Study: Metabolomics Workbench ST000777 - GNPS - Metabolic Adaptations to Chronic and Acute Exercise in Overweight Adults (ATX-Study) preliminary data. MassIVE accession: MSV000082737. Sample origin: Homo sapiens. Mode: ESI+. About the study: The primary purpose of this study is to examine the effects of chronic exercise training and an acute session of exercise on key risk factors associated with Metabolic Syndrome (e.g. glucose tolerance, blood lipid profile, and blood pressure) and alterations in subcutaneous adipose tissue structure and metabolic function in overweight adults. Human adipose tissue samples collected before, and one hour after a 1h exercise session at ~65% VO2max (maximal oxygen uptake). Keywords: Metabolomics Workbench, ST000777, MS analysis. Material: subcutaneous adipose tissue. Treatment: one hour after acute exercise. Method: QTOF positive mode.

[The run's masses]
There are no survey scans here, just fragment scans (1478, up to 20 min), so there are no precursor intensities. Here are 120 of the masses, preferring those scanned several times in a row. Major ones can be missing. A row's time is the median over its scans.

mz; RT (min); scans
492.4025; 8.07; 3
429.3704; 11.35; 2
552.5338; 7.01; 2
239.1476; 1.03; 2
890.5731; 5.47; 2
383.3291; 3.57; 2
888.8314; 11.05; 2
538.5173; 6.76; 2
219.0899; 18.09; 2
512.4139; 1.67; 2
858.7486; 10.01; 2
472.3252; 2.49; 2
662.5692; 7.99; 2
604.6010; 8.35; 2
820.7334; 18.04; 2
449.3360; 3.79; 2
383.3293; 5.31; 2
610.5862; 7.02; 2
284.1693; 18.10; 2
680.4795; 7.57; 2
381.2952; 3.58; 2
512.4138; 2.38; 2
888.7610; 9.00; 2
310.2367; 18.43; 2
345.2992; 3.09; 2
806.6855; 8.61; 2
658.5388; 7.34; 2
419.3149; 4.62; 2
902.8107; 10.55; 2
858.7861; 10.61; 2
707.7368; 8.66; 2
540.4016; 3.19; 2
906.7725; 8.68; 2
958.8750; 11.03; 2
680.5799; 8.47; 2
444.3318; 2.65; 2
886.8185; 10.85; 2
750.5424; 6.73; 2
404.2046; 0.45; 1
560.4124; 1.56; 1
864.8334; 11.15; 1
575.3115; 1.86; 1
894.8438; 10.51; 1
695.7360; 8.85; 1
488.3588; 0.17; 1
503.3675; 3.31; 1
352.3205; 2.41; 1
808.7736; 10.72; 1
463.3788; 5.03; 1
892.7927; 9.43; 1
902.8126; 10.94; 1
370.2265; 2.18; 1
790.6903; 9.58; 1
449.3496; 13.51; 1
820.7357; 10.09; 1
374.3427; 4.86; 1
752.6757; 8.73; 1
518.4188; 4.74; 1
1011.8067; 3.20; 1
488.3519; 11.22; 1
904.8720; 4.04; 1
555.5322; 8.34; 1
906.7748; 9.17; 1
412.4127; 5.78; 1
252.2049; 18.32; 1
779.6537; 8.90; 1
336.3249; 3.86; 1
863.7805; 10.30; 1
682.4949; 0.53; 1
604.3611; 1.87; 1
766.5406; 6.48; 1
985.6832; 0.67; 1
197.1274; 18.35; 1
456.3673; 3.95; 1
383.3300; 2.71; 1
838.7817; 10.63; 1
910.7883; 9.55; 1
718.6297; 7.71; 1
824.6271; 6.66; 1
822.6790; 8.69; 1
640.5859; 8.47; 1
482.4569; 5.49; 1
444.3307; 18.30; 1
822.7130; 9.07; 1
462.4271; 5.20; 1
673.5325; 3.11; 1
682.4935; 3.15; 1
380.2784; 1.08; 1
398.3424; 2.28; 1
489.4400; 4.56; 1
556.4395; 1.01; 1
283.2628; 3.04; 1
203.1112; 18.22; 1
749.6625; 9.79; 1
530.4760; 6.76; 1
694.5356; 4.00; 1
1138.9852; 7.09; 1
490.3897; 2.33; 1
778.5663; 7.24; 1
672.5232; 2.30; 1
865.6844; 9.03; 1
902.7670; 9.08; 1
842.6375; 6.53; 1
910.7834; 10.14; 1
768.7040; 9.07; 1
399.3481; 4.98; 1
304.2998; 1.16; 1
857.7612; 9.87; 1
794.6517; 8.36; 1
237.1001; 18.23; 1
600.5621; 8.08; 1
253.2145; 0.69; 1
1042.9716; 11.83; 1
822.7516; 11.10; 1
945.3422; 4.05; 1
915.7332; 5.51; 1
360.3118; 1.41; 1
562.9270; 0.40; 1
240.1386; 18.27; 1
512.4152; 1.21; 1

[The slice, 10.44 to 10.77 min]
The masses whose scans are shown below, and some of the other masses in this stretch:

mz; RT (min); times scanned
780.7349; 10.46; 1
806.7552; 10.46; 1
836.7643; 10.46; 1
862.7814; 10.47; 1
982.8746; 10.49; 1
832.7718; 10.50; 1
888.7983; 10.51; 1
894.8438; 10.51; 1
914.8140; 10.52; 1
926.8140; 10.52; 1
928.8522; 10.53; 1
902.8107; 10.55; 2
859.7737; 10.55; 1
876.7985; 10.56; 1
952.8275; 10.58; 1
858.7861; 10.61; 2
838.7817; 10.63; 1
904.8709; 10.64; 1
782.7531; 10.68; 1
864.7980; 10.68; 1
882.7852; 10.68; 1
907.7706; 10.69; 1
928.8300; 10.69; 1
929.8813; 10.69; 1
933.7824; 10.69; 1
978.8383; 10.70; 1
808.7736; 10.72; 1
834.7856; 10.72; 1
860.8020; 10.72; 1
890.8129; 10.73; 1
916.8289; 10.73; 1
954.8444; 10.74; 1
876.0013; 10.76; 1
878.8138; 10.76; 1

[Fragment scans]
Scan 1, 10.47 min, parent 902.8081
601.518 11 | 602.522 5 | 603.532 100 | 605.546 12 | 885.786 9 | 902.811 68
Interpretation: [M+NH4]+ of TG 54:3, C57H104O6 (rule-based lipid annotation).
Fragment ions: m/z 601.518 C39H69O4+; m/z 603.532 C39H71O4+; m/z 902.811 C57H108NO6+ (precursor)

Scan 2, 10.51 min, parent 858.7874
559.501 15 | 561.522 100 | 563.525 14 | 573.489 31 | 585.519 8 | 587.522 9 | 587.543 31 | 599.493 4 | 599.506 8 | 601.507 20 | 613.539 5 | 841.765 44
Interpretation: Ion formula C55H104NO5+; adduct and structure open. Estimated probability 0.94.
Fragment ions: m/z 561.522 C37H69O3+; m/z 573.489 C37H65O4+; m/z 587.543 C39H71O3+; m/z 601.507 C38H67NO4+•; m/z 841.765 C55H101O5+ (loss of NH3)

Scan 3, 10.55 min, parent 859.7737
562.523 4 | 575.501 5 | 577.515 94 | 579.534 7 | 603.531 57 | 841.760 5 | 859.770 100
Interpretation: Tentative composition C55H103O6+. Another ion of the same compound would help confirm this.

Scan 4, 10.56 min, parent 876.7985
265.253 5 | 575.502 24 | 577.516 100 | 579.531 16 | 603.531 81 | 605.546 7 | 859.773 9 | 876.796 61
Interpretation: Lipid: TG 52:2 (C55H102O6, [M+NH4]+).
Fragment ions: m/z 265.253 C18H33O+; m/z 575.502 C37H67O4+; m/z 859.773 C55H103O6+ (loss of NH3); m/z 876.796 C55H106NO6+ (precursor)

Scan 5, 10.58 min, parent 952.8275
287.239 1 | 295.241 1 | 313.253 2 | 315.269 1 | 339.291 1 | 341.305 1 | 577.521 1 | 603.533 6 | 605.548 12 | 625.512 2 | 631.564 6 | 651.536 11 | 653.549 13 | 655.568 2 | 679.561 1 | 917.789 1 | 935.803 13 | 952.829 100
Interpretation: triacylglycerol; TG 58:6; C61H106O6; [M+NH4]+. Sum composition; the individual chains are not resolved.
Fragment ions: m/z 287.239 C20H31O+; m/z 295.241 C22H31+; m/z 313.253 C22H33O+; m/z 315.269 C22H35O+; m/z 341.305 C21H41O3+; m/z 577.521 C37H69O4+; m/z 603.533 C39H71O4+; m/z 605.548 C39H73O4+; m/z 631.564 C41H75O4+; m/z 651.536 C43H71O4+; m/z 653.549 C43H73O4+; m/z 655.568 C43H75O4+; m/z 935.803 C61H107O6+ (loss of NH3); m/z 952.829 C61H110NO6+ (precursor)

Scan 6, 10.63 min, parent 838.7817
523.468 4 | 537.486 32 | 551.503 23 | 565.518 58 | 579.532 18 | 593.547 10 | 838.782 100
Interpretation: [M+NH4]+ of TG 49:0, C52H100O6 (rule-based lipid annotation). Only the total of carbons and double bonds is known.
Fragment ions: m/z 537.486 C34H65O4+; m/z 551.503 C35H67O4+; m/z 565.518 C36H69O4+; m/z 579.532 C37H71O4+; m/z 593.547 C38H73O4+; m/z 838.782 C52H104NO6+ (precursor)

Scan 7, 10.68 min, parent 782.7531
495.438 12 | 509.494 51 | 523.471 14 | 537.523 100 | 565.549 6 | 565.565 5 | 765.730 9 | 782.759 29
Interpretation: C49H100NO5+; most likely C49H96O5 as [M+NH4]+. No structure assigned. Estimated probability 0.99.
Fragment ions: m/z 509.494 C33H65O3+; m/z 537.523 C35H69O3+; m/z 765.730 C49H97O5+ (loss of NH3); m/z 782.759 C49H100NO5+ (precursor)

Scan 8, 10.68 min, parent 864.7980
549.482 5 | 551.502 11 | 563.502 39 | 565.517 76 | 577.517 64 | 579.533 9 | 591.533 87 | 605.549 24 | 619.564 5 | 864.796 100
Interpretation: triacylglycerol; TG 51:1; C54H102O6; [M+NH4]+.
Fragment ions: m/z 551.502 C35H67O4+; m/z 563.502 C36H67O4+; m/z 565.517 C36H69O4+; m/z 577.517 C37H69O4+; m/z 579.533 C37H71O4+; m/z 591.533 C38H71O4+; m/z 605.549 C39H73O4+; m/z 619.564 C40H75O4+; m/z 864.796 C54H106NO6+ (precursor)

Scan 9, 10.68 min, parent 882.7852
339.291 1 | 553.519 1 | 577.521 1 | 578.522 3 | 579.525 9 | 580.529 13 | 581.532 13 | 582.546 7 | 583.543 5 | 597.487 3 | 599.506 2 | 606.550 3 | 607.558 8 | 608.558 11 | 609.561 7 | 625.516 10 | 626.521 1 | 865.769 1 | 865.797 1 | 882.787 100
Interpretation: Ion formula C55H105NNaO5+; adduct and structure open. Another ion of the same compound would help confirm this. Estimated probability 0.95.
Fragment ions: m/z 339.291 C21H39O3+; m/z 553.519 C35H69O4+; m/z 577.521 C37H69O4+; m/z 582.546 C36H72NO4+; m/z 597.487 C37H66NaO4+; m/z 608.558 C36H75NNaO4+; m/z 609.561 C40H74NaO2+; m/z 625.516 C39H70NaO4+; m/z 882.787 C55H105NNaO5+ (precursor)

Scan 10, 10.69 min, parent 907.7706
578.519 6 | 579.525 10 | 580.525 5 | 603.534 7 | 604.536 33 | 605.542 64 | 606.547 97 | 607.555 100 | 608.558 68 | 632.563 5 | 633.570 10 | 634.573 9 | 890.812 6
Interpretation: Ion formula C57H104NaO6+; adduct and structure open. Another ion of the same compound would help confirm this.

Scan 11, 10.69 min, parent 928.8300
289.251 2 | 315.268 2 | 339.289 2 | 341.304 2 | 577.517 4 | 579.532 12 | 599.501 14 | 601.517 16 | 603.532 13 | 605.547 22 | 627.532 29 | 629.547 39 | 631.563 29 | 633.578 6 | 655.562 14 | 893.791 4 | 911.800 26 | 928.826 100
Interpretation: [M+NH4]+ of TG 56:4, C59H106O6 (rule-based lipid annotation). Only the total of carbons and double bonds is known.
Fragment ions: m/z 289.251 C20H33O+; m/z 315.268 C22H35O+; m/z 339.289 C21H39O3+; m/z 341.304 C21H41O3+; m/z 577.517 C37H69O4+; m/z 579.532 C37H71O4+; m/z 599.501 C39H67O4+; m/z 601.517 C39H69O4+; m/z 603.532 C39H71O4+; m/z 605.547 C39H73O4+; m/z 627.532 C41H71O4+; m/z 629.547 C41H73O4+; m/z 631.563 C41H75O4+; m/z 633.578 C41H77O4+; m/z 893.791 C59H105O5+ (loss of H2O + NH3); m/z 928.826 C59H110NO6+ (precursor)

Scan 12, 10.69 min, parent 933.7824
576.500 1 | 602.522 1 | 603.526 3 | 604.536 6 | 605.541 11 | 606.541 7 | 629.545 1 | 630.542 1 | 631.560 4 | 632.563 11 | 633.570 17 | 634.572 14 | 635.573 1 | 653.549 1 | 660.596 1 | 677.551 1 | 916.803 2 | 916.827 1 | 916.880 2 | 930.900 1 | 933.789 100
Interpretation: Appears at about the same time as scan 11, and together they fit one molecule, C59H106O6, as [M+NH4]+ there and [M+Na]+ here. That would make the ion C59H106NaO6+.

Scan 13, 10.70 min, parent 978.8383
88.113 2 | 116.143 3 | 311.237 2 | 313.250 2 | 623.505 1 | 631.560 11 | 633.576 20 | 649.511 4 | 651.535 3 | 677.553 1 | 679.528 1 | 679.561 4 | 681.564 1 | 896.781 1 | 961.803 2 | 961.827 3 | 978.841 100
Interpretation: Tentative composition C63H110NO6+. What was isolated is the M+2 isotope of that ion.

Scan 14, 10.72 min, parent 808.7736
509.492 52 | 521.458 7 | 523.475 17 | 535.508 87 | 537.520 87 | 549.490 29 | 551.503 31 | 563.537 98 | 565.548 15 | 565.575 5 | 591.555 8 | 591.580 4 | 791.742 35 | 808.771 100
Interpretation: C51H102NO5+; most likely C51H98O5 as [M+NH4]+. No structure assigned. Estimated probability 0.99.
Fragment ions: m/z 509.492 C33H65O3+; m/z 523.475 C33H63O4+; m/z 535.508 C35H67O3+; m/z 551.503 C35H67O4+; m/z 563.537 C37H71O3+; m/z 808.771 C51H102NO5+ (precursor)

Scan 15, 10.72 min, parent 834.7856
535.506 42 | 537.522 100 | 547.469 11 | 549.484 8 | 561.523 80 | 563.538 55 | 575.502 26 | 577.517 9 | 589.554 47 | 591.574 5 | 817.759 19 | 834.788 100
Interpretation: C53H104NO5+; most likely C53H100O5 as [M+NH4]+. No structure assigned. Estimated probability 0.99.
Fragment ions: m/z 535.506 C35H67O3+; m/z 537.522 C35H69O3+; m/z 561.523 C37H69O3+; m/z 563.538 C37H71O3+; m/z 577.517 C37H69O4+; m/z 589.554 C39H73O3+; m/z 591.574 C39H75O3+; m/z 834.788 C53H104NO5+ (precursor)

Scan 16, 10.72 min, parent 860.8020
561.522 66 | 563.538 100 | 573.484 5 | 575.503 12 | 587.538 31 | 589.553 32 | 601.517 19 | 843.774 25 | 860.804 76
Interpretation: [M+NH4]+ of C55H102O5. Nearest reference: TG O-52:3; the fit is partial. Only the total of carbons and double bonds is known. Compound class: ether triacylglycerol.
Fragment ions: m/z 561.522 C37H69O3+; m/z 563.538 C37H71O3+; m/z 575.503 C37H67O4+; m/z 587.538 C39H71O3+; m/z 860.804 C55H106NO5+ (precursor)

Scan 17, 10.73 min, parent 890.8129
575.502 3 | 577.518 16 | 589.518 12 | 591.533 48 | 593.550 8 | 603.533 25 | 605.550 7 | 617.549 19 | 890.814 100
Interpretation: Lipid: TG 53:2 (C56H104O6, [M+NH4]+).
Fragment ions: m/z 575.502 C37H67O4+; m/z 577.518 C37H69O4+; m/z 589.518 C38H69O4+; m/z 591.533 C38H71O4+; m/z 593.550 C38H73O4+; m/z 603.533 C39H71O4+; m/z 605.550 C39H73O4+; m/z 617.549 C40H73O4+; m/z 890.814 C56H108NO6+ (precursor)

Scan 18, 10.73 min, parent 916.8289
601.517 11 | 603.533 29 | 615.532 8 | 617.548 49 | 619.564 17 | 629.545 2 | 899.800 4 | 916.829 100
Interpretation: Lipid: TG 55:3 (C58H106O6, [M+NH4]+).
Fragment ions: m/z 601.517 C39H69O4+; m/z 603.533 C39H71O4+; m/z 615.532 C40H71O4+; m/z 617.548 C40H73O4+; m/z 619.564 C40H75O4+; m/z 916.829 C58H110NO6+ (precursor)

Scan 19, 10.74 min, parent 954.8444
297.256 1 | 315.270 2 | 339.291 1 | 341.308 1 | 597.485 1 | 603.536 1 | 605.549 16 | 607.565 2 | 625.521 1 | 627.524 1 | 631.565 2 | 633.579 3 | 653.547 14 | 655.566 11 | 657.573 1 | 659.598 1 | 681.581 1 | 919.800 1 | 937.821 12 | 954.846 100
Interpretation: triacylglycerol; TG 58:5; C61H108O6; [M+NH4]+. Only the total of carbons and double bonds is known.
Fragment ions: m/z 315.270 C22H35O+; m/z 339.291 C21H39O3+; m/z 597.485 C39H65O4+; m/z 603.536 C39H71O4+; m/z 605.549 C39H73O4+; m/z 607.565 C39H75O4+; m/z 625.521 C41H69O4+; m/z 631.565 C41H75O4+; m/z 633.579 C41H77O4+; m/z 655.566 C43H75O4+; m/z 659.598 C43H79O4+; m/z 681.581 C45H77O4+; m/z 937.821 C61H109O6+ (loss of NH3); m/z 954.846 C61H112NO6+ (precursor)

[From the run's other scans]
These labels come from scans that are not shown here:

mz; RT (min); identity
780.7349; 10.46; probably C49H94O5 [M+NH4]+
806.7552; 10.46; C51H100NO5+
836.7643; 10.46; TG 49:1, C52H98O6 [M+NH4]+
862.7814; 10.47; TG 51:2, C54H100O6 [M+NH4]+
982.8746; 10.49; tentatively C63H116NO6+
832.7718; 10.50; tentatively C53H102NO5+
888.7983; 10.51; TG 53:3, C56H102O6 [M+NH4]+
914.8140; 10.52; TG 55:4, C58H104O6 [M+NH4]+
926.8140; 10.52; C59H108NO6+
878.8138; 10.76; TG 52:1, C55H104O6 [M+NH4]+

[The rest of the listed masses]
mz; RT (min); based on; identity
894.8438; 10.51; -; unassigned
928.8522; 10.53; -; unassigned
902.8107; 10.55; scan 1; TG 54:3, C57H104O6 [M+NH4]+
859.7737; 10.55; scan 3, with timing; probably [M+H]+ of the molecule that gives 876.7985 (TG 52:2)
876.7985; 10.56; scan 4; TG 52:2, C55H102O6 [M+NH4]+
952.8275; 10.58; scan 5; TG 58:6, C61H106O6 [M+NH4]+
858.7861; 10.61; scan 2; C55H104NO5+
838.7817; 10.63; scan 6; TG 49:0, C52H100O6 [M+NH4]+
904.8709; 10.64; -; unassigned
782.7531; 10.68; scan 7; probably C49H96O5 [M+NH4]+
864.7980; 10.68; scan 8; TG 51:1, C54H102O6 [M+NH4]+
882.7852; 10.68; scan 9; probably C55H105NNaO5+
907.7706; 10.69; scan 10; probably C57H104NaO6+
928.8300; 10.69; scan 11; TG 56:4, C59H106O6 [M+NH4]+
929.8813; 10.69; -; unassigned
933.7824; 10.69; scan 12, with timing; probably [M+Na]+ of the molecule that gives 928.8300 (TG 56:4)
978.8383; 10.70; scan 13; perhaps an isotope peak of C63H110NO6+
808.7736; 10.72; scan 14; probably C51H98O5 [M+NH4]+
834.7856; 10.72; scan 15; probably C53H100O5 [M+NH4]+
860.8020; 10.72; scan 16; tentatively TG O-52:3 or an isomer, C55H102O5 [M+NH4]+
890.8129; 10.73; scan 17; TG 53:2, C56H104O6 [M+NH4]+
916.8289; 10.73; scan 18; TG 55:3, C58H106O6 [M+NH4]+
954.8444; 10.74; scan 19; TG 58:5, C61H108O6 [M+NH4]+
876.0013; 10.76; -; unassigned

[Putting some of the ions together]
- At 10.56 min, 2 masses probably come from one molecule, TG 52:2 (C55H102O6): 876.7985 [M+NH4]+ and 859.7737 [M+H]+.
- At 10.69 min, 2 masses probably come from one molecule, TG 56:4 (C59H106O6): 928.8300 [M+NH4]+ and 933.7824 [M+Na]+.